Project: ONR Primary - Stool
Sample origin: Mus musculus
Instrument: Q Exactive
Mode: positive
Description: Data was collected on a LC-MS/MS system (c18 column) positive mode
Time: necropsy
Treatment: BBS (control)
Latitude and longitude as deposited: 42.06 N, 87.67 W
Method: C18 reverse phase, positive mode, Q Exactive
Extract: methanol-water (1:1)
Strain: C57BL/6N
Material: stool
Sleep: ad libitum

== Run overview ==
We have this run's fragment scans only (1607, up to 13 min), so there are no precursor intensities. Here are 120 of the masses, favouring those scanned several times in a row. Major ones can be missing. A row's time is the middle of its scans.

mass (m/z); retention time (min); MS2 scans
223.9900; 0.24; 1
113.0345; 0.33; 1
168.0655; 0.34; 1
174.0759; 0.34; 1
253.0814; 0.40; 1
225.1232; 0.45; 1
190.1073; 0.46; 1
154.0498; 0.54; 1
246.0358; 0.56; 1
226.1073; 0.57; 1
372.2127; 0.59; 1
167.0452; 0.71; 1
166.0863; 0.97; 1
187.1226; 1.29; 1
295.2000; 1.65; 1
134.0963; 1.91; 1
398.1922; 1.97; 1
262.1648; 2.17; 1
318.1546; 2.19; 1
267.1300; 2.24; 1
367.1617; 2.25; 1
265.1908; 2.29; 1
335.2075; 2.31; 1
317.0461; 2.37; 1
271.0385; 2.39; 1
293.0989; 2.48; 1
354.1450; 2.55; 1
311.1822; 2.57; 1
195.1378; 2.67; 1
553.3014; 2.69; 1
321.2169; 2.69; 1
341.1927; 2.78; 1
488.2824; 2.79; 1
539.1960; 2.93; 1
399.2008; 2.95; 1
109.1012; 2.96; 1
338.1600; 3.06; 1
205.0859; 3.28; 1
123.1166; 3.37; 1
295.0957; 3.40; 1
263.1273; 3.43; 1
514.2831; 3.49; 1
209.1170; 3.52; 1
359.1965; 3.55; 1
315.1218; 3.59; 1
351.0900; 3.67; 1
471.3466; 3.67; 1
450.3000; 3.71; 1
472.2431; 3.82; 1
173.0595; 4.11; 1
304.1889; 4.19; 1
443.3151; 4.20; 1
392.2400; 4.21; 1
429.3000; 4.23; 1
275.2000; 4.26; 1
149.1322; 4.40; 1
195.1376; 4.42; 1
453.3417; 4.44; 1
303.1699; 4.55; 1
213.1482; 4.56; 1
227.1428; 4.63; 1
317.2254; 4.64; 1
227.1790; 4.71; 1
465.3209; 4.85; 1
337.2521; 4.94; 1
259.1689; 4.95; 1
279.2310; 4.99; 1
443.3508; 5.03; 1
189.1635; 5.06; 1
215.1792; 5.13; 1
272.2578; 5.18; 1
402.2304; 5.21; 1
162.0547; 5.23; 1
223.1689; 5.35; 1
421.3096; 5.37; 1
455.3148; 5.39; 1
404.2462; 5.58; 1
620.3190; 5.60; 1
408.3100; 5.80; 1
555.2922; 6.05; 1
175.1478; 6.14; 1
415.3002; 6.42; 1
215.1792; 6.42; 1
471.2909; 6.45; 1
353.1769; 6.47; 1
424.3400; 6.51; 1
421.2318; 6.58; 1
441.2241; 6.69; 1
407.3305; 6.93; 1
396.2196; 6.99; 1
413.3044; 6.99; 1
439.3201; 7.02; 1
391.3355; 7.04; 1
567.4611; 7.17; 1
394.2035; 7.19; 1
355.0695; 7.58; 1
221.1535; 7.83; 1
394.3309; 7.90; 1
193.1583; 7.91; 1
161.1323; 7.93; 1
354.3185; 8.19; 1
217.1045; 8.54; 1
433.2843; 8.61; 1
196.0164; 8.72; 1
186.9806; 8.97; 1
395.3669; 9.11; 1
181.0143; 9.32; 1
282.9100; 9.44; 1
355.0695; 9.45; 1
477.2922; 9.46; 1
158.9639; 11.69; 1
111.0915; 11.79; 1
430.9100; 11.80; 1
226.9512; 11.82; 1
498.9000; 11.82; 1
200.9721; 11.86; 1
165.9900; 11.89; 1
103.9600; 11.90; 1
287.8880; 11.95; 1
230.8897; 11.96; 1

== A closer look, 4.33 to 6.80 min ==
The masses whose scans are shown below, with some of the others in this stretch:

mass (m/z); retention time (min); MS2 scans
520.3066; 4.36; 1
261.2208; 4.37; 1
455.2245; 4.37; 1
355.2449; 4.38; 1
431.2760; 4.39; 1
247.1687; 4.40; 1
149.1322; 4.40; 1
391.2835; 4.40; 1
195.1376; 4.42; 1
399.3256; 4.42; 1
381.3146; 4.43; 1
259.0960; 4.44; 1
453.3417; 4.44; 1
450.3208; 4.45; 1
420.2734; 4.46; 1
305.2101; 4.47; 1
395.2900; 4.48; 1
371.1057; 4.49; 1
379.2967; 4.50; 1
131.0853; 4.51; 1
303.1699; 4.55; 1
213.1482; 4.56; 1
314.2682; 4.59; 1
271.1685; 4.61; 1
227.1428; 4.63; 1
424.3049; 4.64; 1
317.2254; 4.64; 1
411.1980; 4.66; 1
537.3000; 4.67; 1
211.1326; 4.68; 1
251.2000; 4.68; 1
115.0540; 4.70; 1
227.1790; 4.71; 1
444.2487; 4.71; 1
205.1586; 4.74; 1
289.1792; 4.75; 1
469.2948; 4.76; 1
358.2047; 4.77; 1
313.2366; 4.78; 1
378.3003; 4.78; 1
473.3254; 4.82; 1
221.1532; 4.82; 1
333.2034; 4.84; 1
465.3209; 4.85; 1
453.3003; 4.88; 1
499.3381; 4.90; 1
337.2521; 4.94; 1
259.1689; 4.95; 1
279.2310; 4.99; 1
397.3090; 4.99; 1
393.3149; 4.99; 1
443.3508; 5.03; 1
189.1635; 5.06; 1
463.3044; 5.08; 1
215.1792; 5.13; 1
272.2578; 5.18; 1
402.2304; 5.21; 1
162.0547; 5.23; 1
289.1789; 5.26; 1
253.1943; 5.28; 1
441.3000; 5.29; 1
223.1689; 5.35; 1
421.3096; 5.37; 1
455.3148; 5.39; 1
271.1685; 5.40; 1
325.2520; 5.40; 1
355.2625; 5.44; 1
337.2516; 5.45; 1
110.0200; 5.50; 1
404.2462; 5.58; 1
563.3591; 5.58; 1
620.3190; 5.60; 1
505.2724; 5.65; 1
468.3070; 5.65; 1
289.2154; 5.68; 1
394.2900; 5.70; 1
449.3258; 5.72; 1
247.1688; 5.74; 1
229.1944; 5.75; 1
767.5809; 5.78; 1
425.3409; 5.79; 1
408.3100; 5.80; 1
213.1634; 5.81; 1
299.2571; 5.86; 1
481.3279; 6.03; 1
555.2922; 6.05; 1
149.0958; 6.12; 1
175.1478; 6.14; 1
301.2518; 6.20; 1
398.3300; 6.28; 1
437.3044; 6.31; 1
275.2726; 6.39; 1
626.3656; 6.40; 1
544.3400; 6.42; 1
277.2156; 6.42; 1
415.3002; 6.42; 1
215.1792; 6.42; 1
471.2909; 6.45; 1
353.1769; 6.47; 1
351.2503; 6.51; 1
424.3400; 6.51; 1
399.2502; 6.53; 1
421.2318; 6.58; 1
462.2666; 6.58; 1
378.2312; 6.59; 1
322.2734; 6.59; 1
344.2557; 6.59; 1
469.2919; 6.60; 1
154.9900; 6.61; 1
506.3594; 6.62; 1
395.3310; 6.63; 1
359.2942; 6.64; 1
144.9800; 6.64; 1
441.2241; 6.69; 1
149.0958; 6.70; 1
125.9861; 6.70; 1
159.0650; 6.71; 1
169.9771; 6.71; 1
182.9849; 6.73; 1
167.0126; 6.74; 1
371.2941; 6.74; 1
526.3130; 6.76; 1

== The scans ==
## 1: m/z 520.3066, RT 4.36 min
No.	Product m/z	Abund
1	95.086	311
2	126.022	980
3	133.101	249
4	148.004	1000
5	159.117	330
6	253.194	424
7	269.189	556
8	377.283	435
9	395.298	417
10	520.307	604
Ion C27H47NNaO5S+, likely [M+Na]+ of C27H47NO5S; structure open. A better scan would help confirm this.
Peak formulas, by exact mass: 95.086 = C7H11+; 126.022 = C2H8NO3S+; 133.101 = C10H13+; 148.004 = C2H7NNaO3S+; 159.117 = C12H15+; 269.189 = C19H25O+; 377.283 = C22H42NaOS+; 395.298 = C24H43O2S+; 520.307 = C27H47NNaO5S+ (precursor)
Structure candidates for C27H47NO5S [M+Na]+, most likely first: CC(CCC(=O)NCCS(=O)(=O)O)C1CCC2C1(C)CCC1C3(C)CCCCC3CC(O)C12C 0.08; COC1CCC2(C)C(CCC3C2CCC2(C)C(C(C)CCC(=O)NCCS(=O)(=O)O)CCC32)C1 (in silico) 0.06; CC1CCC2(C)C(C1)CC(O)C1C2CCC2(C)C(C(C)CCC(=O)NCCS(=O)(=O)O)CCC12 0.04; CC(CCCC(=O)NCCS(=O)(=O)O)C1CCC2C3CCC4CC(O)CCC4(C)C3CCC12C (in silico) 0.04; CC(CCC(=O)NCCS(=O)(=O)O)C1CCC2C3CC(C)C4CC(O)CCC4(C)C3CCC12C 0.04; not listed 0.74

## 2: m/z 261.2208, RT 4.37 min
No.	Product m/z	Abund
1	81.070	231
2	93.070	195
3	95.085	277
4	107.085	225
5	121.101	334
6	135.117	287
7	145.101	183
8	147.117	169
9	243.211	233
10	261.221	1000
Composition C18H29O+; not identified further.
Peak formulas, by exact mass: 81.070 = C6H9+; 93.070 = C7H9+; 95.085 = C7H11+; 107.085 = C8H11+; 121.101 = C9H13+; 135.117 = C10H15+; 145.101 = C11H13+; 147.117 = C11H15+; 243.211 = C18H27+ loss of H2O; 261.221 = C18H29O+ (precursor)

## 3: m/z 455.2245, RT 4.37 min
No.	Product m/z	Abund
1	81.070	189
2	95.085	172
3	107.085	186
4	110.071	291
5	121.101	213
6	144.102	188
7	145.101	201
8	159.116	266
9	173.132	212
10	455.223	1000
Low-mass fragments fit 173.132 C13H17+, 159.116 C12H15+, 145.101 C11H13+, 144.102 C7H14NO2+, 121.101 C9H13+, 110.071 C5H8N3+, 107.085 C8H11+, 95.085 C7H11+, 81.070 C6H9+. Possible markers: 110.071 (histidine immonium). Tentative formulas, best first: C19H31N6O7+, score 0.26. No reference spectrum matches.

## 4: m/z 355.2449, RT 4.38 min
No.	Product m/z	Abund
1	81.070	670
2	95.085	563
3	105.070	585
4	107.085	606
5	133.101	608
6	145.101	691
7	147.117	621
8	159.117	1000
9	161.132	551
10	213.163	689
Low-mass fragments fit 161.132 C12H17+, 159.117 C12H15+, 147.117 C11H15+, 145.101 C11H13+, 133.101 C10H13+, 107.085 C8H11+, 105.070 C8H9+, 95.085 C7H11+, 81.070 C6H9+. Tentative formulas, best first: C24H35S+, score 0.11. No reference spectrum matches.

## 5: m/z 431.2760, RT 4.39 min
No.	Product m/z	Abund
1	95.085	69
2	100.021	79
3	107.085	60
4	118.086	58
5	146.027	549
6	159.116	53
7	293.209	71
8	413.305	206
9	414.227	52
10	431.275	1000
Ion formula probably C24H40NaO5+.

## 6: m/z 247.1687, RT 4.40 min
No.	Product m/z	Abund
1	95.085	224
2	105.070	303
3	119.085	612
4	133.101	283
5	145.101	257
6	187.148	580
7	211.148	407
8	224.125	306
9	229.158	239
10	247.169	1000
Composition C16H23O2+; not identified further.
Peak formulas, by exact mass: 95.085 = C7H11+; 105.070 = C8H9+; 119.085 = C9H11+; 133.101 = C10H13+; 145.101 = C11H13+; 187.148 = C14H19+ loss of C2H4O2; 211.148 = C16H19+ loss of 2 H2O; 229.158 = C16H21O+ loss of H2O; 247.169 = C16H23O2+ (precursor)

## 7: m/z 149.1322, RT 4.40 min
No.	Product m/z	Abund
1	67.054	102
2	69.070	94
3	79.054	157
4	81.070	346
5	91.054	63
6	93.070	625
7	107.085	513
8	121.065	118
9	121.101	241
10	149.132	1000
Composition C11H17+; not identified further.
Peak formulas, by exact mass: 67.054 = C5H7+ loss of C6H10; 69.070 = C5H9+ loss of C6H8; 79.054 = C6H7+ loss of C5H10; 81.070 = C6H9+ loss of C5H8; 91.054 = C7H7+ loss of C4H10; 93.070 = C7H9+ loss of C4H8; 107.085 = C8H11+ loss of C3H6; 121.101 = C9H13+ loss of C2H4; 149.132 = C11H17+ (precursor)

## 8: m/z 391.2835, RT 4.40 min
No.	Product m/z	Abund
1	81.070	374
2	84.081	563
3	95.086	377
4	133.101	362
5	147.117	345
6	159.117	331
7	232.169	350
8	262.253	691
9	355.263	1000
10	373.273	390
Precursor loses H2O to 373.273, 2 H2O to 355.263. Low-mass fragments fit 159.117 C12H15+, 147.117 C11H15+, 133.101 C10H13+, 95.086 C7H11+, 84.081 C5H10N+, 81.070 C6H9+. Possible markers: 84.081 (lysine or pipecolate immonium). Formula: undetermined. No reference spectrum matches.

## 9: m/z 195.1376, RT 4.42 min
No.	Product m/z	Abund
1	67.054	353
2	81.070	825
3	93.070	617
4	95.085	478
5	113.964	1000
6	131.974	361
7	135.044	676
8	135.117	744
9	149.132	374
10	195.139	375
Composition C12H19O2+; not identified further.
Peak formulas, by exact mass: 67.054 = C5H7+; 81.070 = C6H9+; 93.070 = C7H9+; 95.085 = C7H11+; 135.117 = C10H15+ loss of C2H4O2; 149.132 = C11H17+ loss of CH2O2; 195.139 = C12H19O2+ (precursor)

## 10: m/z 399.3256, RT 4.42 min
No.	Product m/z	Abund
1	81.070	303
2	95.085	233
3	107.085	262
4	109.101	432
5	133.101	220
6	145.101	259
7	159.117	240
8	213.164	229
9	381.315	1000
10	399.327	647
Composition C27H43O2+; not identified further. Likely class: Steroids and steroid derivatives.
Peak formulas, by exact mass: 81.070 = C6H9+; 95.085 = C7H11+; 107.085 = C8H11+; 109.101 = C8H13+; 133.101 = C10H13+; 145.101 = C11H13+; 159.117 = C12H15+; 213.164 = C16H21+; 381.315 = C27H41O+ loss of H2O; 399.327 = C27H43O2+ (precursor)

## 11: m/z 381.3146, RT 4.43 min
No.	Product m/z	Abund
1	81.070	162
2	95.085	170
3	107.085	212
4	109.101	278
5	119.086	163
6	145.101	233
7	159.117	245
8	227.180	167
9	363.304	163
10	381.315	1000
Composition C27H41O+; not identified further. Likely class: Steroids and steroid derivatives.
Peak formulas, by exact mass: 81.070 = C6H9+; 95.085 = C7H11+; 107.085 = C8H11+; 109.101 = C8H13+; 119.086 = C9H11+; 145.101 = C11H13+; 159.117 = C12H15+; 227.180 = C17H23+; 363.304 = C27H39+ loss of H2O; 381.315 = C27H41O+ (precursor)

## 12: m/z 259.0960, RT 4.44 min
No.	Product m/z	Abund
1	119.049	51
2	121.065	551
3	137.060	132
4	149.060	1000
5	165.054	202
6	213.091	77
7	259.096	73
Best structure, with high confidence: O-Desmethylangolensin, CC(C(=O)c1ccc(O)cc1O)c1ccc(O)cc1 (C15H14O4, [M+H]+). Likely class: Stilbenes.
Peak formulas, by exact mass: 119.049 = C8H7O+; 121.065 = C8H9O+ (*C(C)c1ccc(O)cc1); 137.060 = C8H9O2+; 149.060 = C9H9O2+ (*C(=O)C(C)c1ccc(O)cc1); 165.054 = C9H9O3+ (*C(C)C(=O)c1ccc(O)cc1O); 213.091 = C14H13O2+ loss of CH2O2; 259.096 = C15H15O4+ (precursor)
Structure candidates for C15H14O4 [M+H]+, most likely first: O-Desmethylangolensin, CC(C(=O)c1ccc(O)cc1O)c1ccc(O)cc1 0.97; not listed 0.03

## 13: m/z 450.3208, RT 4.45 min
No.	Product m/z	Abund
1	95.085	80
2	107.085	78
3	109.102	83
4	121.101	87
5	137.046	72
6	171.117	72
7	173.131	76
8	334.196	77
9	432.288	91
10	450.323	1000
Composition C26H44NO5+; not identified further.
Peak formulas, by exact mass: 95.085 = C7H11+; 107.085 = C8H11+; 109.102 = C8H13+; 121.101 = C9H13+; 137.046 = C7H7NO2+•; 171.117 = C13H15+; 432.288 = C26H40O5+•; 450.323 = C26H44NO5+ (precursor)

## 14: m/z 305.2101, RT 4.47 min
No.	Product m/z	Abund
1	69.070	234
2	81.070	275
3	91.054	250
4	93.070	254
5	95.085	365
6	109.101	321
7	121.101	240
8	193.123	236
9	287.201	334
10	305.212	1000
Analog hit: FA 18:4 | [M+H]+ | delta +27.9949 | +CO. Formula C19H28O3, [M+H]+. The scaffold is a hypothesis.
Peak formulas, by exact mass: 69.070 = C5H9+; 81.070 = C6H9+; 91.054 = C7H7+; 93.070 = C7H9+; 95.085 = C7H11+; 109.101 = C8H13+; 121.101 = C9H13+; 193.123 = C12H17O2+; 287.201 = C19H27O2+ loss of H2O; 305.212 = C19H29O3+ (precursor)

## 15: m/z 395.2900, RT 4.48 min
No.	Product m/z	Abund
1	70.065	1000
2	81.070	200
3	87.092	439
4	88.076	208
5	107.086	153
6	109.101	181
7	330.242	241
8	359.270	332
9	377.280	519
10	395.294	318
Ion C22H39N2O4+, likely [M+H]+ of C22H38N2O4; structure open.
Peak formulas, by exact mass: 70.065 = C4H8N+; 81.070 = C6H9+; 87.092 = C4H11N2+; 88.076 = C4H10NO+; 107.086 = C8H11+; 109.101 = C8H13+; 330.242 = C21H32NO2+; 359.270 = C22H35N2O2+ loss of 2 H2O; 377.280 = C22H37N2O3+ loss of H2O; 395.294 = C22H39N2O4+ (precursor)

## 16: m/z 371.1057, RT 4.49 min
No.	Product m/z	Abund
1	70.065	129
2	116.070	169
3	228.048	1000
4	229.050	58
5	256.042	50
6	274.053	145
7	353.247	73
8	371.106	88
Composition C19H19N2O4S+; not identified further. Likely class: Carboxylic acids and derivatives.
Peak formulas, by exact mass: 70.065 = C4H8N+; 116.070 = C5H10NO2+; 228.048 = C13H10NOS+; 256.042 = C14H10NO2S+; 274.053 = C14H12NO3S+ loss of C5H7NO; 371.106 = C19H19N2O4S+ (precursor)

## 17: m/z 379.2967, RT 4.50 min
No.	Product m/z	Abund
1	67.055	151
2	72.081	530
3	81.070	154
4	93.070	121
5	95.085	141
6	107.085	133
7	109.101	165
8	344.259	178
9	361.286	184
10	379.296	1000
Ion C22H39N2O3+, likely [M+H]+ of C22H38N2O3; structure open.
Peak formulas, by exact mass: 67.055 = C5H7+; 72.081 = C4H10N+; 81.070 = C6H9+; 93.070 = C7H9+; 95.085 = C7H11+; 107.085 = C8H11+; 109.101 = C8H13+; 344.259 = C22H34NO2+ loss of H2O + NH3; 379.296 = C22H39N2O3+ (precursor)

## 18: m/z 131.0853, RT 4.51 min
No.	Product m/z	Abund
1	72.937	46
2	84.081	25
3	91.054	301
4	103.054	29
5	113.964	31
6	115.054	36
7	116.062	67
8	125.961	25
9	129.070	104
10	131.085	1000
Composition C10H11+; not identified further.
Peak formulas, by exact mass: 91.054 = C7H7+ loss of C3H4; 103.054 = C8H7+ loss of C2H4; 115.054 = C9H7+ loss of CH4; 116.062 = C9H8+•; 131.085 = C10H11+ (precursor)

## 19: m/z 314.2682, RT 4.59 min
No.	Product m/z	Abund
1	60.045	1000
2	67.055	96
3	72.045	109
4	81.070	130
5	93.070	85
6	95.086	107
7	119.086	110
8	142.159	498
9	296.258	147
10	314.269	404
Composition C18H36NO3+; not identified further.
Peak formulas, by exact mass: 60.045 = C2H6NO+; 67.055 = C5H7+; 72.045 = C3H6NO+; 81.070 = C6H9+; 93.070 = C7H9+; 95.086 = C7H11+; 119.086 = C9H11+; 142.159 = C9H20N+; 296.258 = C18H34NO2+ loss of H2O; 314.269 = C18H36NO3+ (precursor)

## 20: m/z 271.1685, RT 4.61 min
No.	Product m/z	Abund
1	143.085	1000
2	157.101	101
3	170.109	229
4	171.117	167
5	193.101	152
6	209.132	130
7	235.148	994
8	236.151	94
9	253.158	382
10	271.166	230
Composition C18H23O2+; not identified further.
Peak formulas, by exact mass: 143.085 = C11H11+; 157.101 = C12H13+; 170.109 = C13H14+•; 171.117 = C13H15+; 193.101 = C15H13+; 209.132 = C16H17+ loss of C2H6O2; 235.148 = C18H19+ loss of 2 H2O; 253.158 = C18H21O+ loss of H2O; 271.166 = C18H23O2+ (precursor)

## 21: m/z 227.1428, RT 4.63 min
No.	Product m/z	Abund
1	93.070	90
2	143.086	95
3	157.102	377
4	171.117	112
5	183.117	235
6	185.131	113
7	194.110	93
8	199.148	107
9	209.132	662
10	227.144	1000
Composition C16H19O+; not identified further.
Peak formulas, by exact mass: 93.070 = C7H9+; 143.086 = C11H11+ loss of C5H8O; 157.102 = C12H13+ loss of C4H6O; 171.117 = C13H15+ loss of C3H4O; 183.117 = C14H15+ loss of C2H4O; 185.131 = C14H17+ loss of C2H2O; 194.110 = C15H14+•; 199.148 = C15H19+ loss of CO; 209.132 = C16H17+ loss of H2O; 227.144 = C16H19O+ (precursor)

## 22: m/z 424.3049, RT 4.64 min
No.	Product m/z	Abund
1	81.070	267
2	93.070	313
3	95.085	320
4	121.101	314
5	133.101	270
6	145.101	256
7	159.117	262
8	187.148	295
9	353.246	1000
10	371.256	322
Composition C24H42NO5+; not identified further. Likely class: Steroids and steroid derivatives.
Peak formulas, by exact mass: 81.070 = C6H9+; 93.070 = C7H9+; 95.085 = C7H11+; 121.101 = C9H13+; 133.101 = C10H13+; 145.101 = C11H13+; 159.117 = C12H15+; 187.148 = C14H19+; 353.246 = C24H33O2+; 371.256 = C24H35O3+ loss of 2 H2O + NH3

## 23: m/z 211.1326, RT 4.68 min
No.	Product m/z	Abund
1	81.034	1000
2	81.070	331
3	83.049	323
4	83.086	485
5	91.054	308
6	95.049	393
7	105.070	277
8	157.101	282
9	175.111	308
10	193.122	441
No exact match. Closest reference: Dodecanedioic acid, O=C(O)CCCCCCCCCCC(=O)O ([M+H-H2O]+ 213.1485), shifted by -2.0157 (-H2). That gives C12H19O3+. The formula is firmer than the structure.
Peak formulas, by exact mass: 81.034 = C5H5O+; 81.070 = C6H9+; 83.049 = C5H7O+; 83.086 = C6H11+; 91.054 = C7H7+; 95.049 = C6H7O+; 105.070 = C8H9+; 157.101 = C12H13+ loss of 3 H2O

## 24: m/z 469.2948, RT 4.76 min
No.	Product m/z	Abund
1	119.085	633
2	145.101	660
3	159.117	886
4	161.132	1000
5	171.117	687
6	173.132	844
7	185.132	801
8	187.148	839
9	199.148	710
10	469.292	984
Composition C29H41O5+; not identified further.
Peak formulas, by exact mass: 119.085 = C9H11+; 145.101 = C11H13+; 159.117 = C12H15+; 161.132 = C12H17+; 171.117 = C13H15+; 173.132 = C13H17+; 185.132 = C14H17+; 187.148 = C14H19+; 199.148 = C15H19+; 469.292 = C29H41O5+ (precursor)

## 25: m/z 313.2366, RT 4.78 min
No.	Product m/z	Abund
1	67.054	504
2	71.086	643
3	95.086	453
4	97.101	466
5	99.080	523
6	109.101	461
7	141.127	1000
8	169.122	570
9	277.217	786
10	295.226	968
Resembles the [M+H]+ spectrum of FA 18:2;O (m/z 297.2424); the precursor differs by +O. Ion C18H33O4+, neutral C18H32O4. The scaffold is a hypothesis.
Peak formulas, by exact mass: 67.054 = C5H7+; 71.086 = C5H11+; 95.086 = C7H11+; 97.101 = C7H13+; 99.080 = C6H11O+; 109.101 = C8H13+; 169.122 = C10H17O2+; 277.217 = C18H29O2+ loss of 2 H2O; 295.226 = C18H31O3+ loss of H2O

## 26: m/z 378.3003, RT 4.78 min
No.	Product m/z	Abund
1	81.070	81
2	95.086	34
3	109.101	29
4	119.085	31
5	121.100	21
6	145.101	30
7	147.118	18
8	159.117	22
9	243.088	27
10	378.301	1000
Composition C23H40NO3+; not identified further.
Peak formulas, by exact mass: 81.070 = C6H9+; 95.086 = C7H11+; 109.101 = C8H13+; 119.085 = C9H11+; 145.101 = C11H13+; 147.118 = C11H15+; 159.117 = C12H15+; 378.301 = C23H40NO3+ (precursor)

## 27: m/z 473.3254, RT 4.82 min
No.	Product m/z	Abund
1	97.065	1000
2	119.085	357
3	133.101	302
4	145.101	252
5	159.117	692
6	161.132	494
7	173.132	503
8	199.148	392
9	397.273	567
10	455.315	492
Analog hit: Asiatic Acid | CC1CCC2(C(=O)O)CCC3(C)C(=CCC4C5(C)CC(O)C(O)C(C)(CO)C5CCC43C)C2C1C | [M+H-H2O]+ | delta +1.9793 | +O -CH2. That gives C29H45O5+. The formula is firmer than the structure.
Peak formulas, by exact mass: 97.065 = C6H9O+; 119.085 = C9H11+; 133.101 = C10H13+; 145.101 = C11H13+; 159.117 = C12H15+; 161.132 = C12H17+; 173.132 = C13H17+; 199.148 = C15H19+; 455.315 = C29H43O4+ loss of H2O

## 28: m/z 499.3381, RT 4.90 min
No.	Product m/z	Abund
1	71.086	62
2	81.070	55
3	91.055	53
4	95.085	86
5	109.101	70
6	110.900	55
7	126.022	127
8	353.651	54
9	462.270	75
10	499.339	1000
Ion formula probably C29H48NaO5+. A better scan would help confirm this.
Peak formulas, by exact mass: 71.086 = C5H11+; 81.070 = C6H9+; 91.055 = C7H7+; 95.085 = C7H11+; 109.101 = C8H13+; 499.339 = C29H48NaO5+ (precursor)

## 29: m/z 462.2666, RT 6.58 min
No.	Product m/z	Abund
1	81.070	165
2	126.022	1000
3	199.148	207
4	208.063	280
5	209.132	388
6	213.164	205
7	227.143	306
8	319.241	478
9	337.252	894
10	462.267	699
Ion formula probably C26H40NO4S+.
Peak formulas, by exact mass: 81.070 = C6H9+; 126.022 = C2H8NO3S+; 199.148 = C15H19+; 208.063 = C7H14NO4S+; 209.132 = C16H17+; 213.164 = C16H21+; 227.143 = C16H19O+; 319.241 = C24H31+; 337.252 = C24H33O+; 462.267 = C26H40NO4S+ (precursor)

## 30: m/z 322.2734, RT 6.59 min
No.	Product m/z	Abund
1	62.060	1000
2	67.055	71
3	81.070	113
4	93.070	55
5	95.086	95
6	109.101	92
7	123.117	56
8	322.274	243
Tentatively the lipid NAE 18:3 (C20H35NO2, [M+H]+).
Peak formulas, by exact mass: 62.060 = C2H8NO+; 67.055 = C5H7+; 81.070 = C6H9+; 93.070 = C7H9+; 95.086 = C7H11+; 109.101 = C8H13+; 123.117 = C9H15+; 322.274 = C20H36NO2+ (precursor)

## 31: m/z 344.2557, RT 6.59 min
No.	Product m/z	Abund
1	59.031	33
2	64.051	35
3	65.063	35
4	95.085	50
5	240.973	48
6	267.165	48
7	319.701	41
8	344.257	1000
Elutes with scan 30, and the two masses fit one molecule, C20H35NO2, as [M+H]+ there and [M+Na]+ here. So this ion is probably C20H35NNaO2+.

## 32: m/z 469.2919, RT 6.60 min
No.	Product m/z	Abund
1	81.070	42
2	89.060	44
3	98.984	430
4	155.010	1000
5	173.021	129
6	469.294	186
Tentatively the lipid LPG O-16:1 (C22H45O8P, [M+H]+).
Peak formulas, by exact mass: 81.070 = C6H9+; 89.060 = C4H9O2+; 98.984 = H4O4P+; 155.010 = C3H8O5P+; 173.021 = C3H10O6P+; 469.294 = C22H46O8P+ (precursor)

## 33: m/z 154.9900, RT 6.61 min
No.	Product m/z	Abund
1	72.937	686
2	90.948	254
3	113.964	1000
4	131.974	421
Reads as inorganic or metal-containing ion.

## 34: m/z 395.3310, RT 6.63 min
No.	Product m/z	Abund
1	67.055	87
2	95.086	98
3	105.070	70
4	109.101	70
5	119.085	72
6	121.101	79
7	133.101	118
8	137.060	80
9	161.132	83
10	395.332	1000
Ion formula probably C28H43O+. A better scan would help confirm this.
Peak formulas, by exact mass: 67.055 = C5H7+; 95.086 = C7H11+; 105.070 = C8H9+; 109.101 = C8H13+; 119.085 = C9H11+; 121.101 = C9H13+; 133.101 = C10H13+; 161.132 = C12H17+; 395.332 = C28H43O+ (precursor)
Structure candidates for C28H44O2 [M+H-H2O]+, most likely first: 1alpha-hydroxyvitamin D2, C=C1C(=CC=C2CCCC3(C)C2CCC3C(C)C=CC(C)C(C)C)CC(O)CC1O 0.21; C=C(C)C1CCC2(C=O)CCC3(C)C(CCC4C5(C)CCC(O)CC5CCC43C)C12 0.03; not listed 0.76

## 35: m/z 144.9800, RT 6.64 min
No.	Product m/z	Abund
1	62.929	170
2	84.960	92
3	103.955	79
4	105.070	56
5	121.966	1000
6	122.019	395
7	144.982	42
Reads as inorganic or metal-containing ion.

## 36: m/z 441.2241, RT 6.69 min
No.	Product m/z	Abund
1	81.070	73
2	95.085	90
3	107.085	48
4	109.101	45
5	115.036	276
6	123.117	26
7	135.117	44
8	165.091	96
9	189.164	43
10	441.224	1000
Ion formula probably C24H34NaO6+.
Peak formulas, by exact mass: 81.070 = C6H9+; 95.085 = C7H11+; 107.085 = C8H11+; 109.101 = C8H13+; 115.036 = C3H8NaO3+; 123.117 = C9H15+; 135.117 = C10H15+; 165.091 = C10H13O2+; 189.164 = C14H21+; 441.224 = C24H34NaO6+ (precursor)

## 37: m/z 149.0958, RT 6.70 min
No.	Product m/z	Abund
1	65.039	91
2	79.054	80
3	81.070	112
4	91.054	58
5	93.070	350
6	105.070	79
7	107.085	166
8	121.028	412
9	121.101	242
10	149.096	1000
Composition C10H13O+; not identified further.
Peak formulas, by exact mass: 65.039 = C5H5+ loss of C5H8O; 79.054 = C6H7+ loss of C4H6O; 81.070 = C6H9+ loss of C4H4O; 91.054 = C7H7+ loss of C3H6O; 93.070 = C7H9+ loss of C3H4O; 105.070 = C8H9+ loss of C2H4O; 107.085 = C8H11+ loss of C2H2O; 121.101 = C9H13+ loss of CO; 149.096 = C10H13O+ (precursor)
Structure candidates for C10H12O [M+H]+, most likely first: Mesitaldehyde, Cc1cc(C)c(C=O)c(C)c1 0.10; Cuminaldehyde, CC(C)c1ccc(C=O)cc1 0.03; 2,4,5-trimethylbenzaldehyde, Cc1cc(C)c(C=O)cc1C 0.03; not listed 0.84

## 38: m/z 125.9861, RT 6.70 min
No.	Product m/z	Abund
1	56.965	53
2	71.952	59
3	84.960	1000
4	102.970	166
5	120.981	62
Likely calcium adduct ion: CaC3H4NO2+.

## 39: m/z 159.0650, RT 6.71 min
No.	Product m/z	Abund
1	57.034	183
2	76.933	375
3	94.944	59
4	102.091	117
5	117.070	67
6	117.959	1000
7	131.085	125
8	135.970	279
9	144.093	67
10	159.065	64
Reads as inorganic or metal-containing ion. A better scan would help confirm this.

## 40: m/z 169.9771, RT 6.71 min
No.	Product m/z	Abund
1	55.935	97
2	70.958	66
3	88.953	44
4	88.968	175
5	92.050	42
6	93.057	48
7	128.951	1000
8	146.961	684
Reads as inorganic or metal-containing ion.

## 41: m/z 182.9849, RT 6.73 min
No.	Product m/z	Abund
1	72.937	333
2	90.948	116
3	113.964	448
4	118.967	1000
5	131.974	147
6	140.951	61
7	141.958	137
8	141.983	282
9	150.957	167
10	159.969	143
Reads as inorganic or metal-containing ion.

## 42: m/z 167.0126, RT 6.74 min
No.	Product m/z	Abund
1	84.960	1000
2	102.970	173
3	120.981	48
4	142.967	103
Reads as inorganic or metal-containing ion.

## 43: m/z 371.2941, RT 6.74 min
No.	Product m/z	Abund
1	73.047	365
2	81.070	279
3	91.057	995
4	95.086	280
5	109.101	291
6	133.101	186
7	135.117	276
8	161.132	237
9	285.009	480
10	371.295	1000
Composition C25H39O2+; not identified further. Likely class: Steroids and steroid derivatives.
Peak formulas, by exact mass: 81.070 = C6H9+; 95.086 = C7H11+; 109.101 = C8H13+; 133.101 = C10H13+; 135.117 = C10H15+; 161.132 = C12H17+; 371.295 = C25H39O2+ (precursor)

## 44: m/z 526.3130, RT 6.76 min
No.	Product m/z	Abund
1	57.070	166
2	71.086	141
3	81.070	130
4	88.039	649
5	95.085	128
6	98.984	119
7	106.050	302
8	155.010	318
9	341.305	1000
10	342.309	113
Tentatively the lipid LPS 18:0 (C24H48NO9P, [M+H]+).
Peak formulas, by exact mass: 57.070 = C4H9+; 71.086 = C5H11+; 81.070 = C6H9+; 88.039 = C3H6NO2+; 95.085 = C7H11+; 98.984 = H4O4P+; 106.050 = C3H8NO3+; 155.010 = C3H8O5P+; 341.305 = C21H41O3+

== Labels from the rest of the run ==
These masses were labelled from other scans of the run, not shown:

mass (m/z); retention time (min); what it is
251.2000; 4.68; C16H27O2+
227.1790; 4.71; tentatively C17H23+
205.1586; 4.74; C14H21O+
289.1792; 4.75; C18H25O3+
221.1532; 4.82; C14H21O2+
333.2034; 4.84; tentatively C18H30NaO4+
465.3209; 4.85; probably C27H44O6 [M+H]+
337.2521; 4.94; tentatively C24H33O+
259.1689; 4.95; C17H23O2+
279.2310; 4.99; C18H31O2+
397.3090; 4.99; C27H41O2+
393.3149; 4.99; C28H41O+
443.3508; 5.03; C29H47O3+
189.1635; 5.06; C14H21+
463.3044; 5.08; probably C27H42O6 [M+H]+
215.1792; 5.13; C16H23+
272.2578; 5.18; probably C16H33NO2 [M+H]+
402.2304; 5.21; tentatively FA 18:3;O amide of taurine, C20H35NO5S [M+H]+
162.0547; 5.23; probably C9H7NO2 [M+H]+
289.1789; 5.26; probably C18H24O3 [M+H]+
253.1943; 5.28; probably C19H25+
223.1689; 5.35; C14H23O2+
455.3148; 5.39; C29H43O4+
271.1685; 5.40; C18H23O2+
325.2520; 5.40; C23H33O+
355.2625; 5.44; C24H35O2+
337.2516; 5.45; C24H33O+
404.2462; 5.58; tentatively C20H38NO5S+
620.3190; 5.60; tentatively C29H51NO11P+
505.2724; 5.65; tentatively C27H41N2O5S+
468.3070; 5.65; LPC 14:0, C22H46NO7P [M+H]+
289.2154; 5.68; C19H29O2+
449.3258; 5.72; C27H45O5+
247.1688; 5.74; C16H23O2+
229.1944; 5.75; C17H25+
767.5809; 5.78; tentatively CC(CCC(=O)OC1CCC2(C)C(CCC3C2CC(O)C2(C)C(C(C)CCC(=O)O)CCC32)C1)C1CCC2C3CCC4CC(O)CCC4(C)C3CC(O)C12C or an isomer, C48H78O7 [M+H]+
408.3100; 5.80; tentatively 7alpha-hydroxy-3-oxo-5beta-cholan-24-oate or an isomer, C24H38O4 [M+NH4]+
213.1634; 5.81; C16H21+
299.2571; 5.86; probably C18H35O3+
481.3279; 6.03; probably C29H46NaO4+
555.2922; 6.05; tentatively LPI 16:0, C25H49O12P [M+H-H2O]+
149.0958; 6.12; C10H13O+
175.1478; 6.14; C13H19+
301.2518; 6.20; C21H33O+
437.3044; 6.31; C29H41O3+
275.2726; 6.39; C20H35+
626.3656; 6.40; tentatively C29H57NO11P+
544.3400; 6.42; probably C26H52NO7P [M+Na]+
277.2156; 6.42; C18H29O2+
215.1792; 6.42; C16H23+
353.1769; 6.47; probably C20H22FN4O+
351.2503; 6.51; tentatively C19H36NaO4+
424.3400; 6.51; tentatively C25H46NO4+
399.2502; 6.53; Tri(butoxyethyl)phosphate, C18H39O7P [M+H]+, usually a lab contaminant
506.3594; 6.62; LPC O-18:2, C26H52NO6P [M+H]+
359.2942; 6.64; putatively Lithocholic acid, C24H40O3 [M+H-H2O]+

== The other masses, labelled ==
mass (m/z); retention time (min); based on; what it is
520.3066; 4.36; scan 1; probably C27H47NO5S [M+Na]+
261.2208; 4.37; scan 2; C18H29O+
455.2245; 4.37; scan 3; unknown
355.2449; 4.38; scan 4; unknown
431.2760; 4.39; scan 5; tentatively C24H40NaO5+
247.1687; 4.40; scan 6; C16H23O2+
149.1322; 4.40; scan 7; C11H17+
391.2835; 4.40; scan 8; unknown
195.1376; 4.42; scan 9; C12H19O2+
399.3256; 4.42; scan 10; C27H43O2+
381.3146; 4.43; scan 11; C27H41O+
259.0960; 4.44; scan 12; O-Desmethylangolensin, C15H14O4 [M+H]+
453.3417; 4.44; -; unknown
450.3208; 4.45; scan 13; C26H44NO5+
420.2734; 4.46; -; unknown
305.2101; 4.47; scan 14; probably C19H28O3 [M+H]+
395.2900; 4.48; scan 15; probably C22H38N2O4 [M+H]+
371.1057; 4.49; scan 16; C19H19N2O4S+
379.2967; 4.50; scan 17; probably C22H38N2O3 [M+H]+
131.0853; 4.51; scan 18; C10H11+
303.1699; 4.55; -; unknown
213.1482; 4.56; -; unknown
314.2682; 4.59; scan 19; C18H36NO3+
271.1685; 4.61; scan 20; C18H23O2+
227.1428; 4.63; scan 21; C16H19O+
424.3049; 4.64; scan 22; C24H42NO5+
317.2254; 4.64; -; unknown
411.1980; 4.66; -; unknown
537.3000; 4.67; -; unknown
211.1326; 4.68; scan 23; C12H19O3+
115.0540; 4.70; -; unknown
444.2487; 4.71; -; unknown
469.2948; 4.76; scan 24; C29H41O5+
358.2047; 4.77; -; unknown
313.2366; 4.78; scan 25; probably C18H32O4 [M+H]+
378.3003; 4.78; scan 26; C23H40NO3+
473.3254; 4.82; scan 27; C29H45O5+
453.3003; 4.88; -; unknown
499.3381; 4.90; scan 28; tentatively C29H48NaO5+
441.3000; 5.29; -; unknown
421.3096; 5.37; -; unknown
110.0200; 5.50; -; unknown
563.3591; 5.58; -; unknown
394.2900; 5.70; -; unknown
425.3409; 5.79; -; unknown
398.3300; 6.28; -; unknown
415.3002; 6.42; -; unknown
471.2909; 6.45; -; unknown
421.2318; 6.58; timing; probably [M+Na]+ of the molecule that gives 399.2502 (Tri(butoxyethyl)phosphate), usually a lab contaminant
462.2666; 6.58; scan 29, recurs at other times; tentatively C26H40NO4S+ (perhaps background, or a peak's tail)
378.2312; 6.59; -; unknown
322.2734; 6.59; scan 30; tentatively NAE 18:3, C20H35NO2 [M+H]+
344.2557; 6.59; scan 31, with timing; probably [M+Na]+ of the molecule that gives 322.2734 (tentatively NAE 18:3)
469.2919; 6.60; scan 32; tentatively LPG O-16:1, C22H45O8P [M+H]+
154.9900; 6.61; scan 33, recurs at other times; probably an inorganic or metal-containing ion (perhaps background, or a peak's tail)
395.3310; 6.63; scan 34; tentatively C28H43O+
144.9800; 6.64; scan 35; probably an inorganic or metal-containing ion
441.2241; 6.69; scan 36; tentatively C24H34NaO6+
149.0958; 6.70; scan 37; C10H13O+
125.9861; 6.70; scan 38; probably a calcium adduct ion
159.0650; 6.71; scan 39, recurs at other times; probably an inorganic or metal-containing ion (perhaps background, or a peak's tail)
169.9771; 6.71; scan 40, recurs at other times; probably an inorganic or metal-containing ion (perhaps background, or a peak's tail)
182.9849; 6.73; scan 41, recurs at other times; probably an inorganic or metal-containing ion (perhaps background, or a peak's tail)
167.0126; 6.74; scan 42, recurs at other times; probably an inorganic or metal-containing ion (perhaps background, or a peak's tail)
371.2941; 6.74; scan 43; C25H39O2+
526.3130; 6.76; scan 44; tentatively LPS 18:0, C24H48NO9P [M+H]+

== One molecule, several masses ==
- At 6.53 min, 2 masses probably come from one molecule, Tri(butoxyethyl)phosphate (C18H39O7P), usually a lab contaminant: 399.2502 [M+H]+ and 421.2318 [M+Na]+.
- At 6.59 min, 2 masses probably come from one molecule, tentatively NAE 18:3 (C20H35NO2): 322.2734 [M+H]+ and 344.2557 [M+Na]+.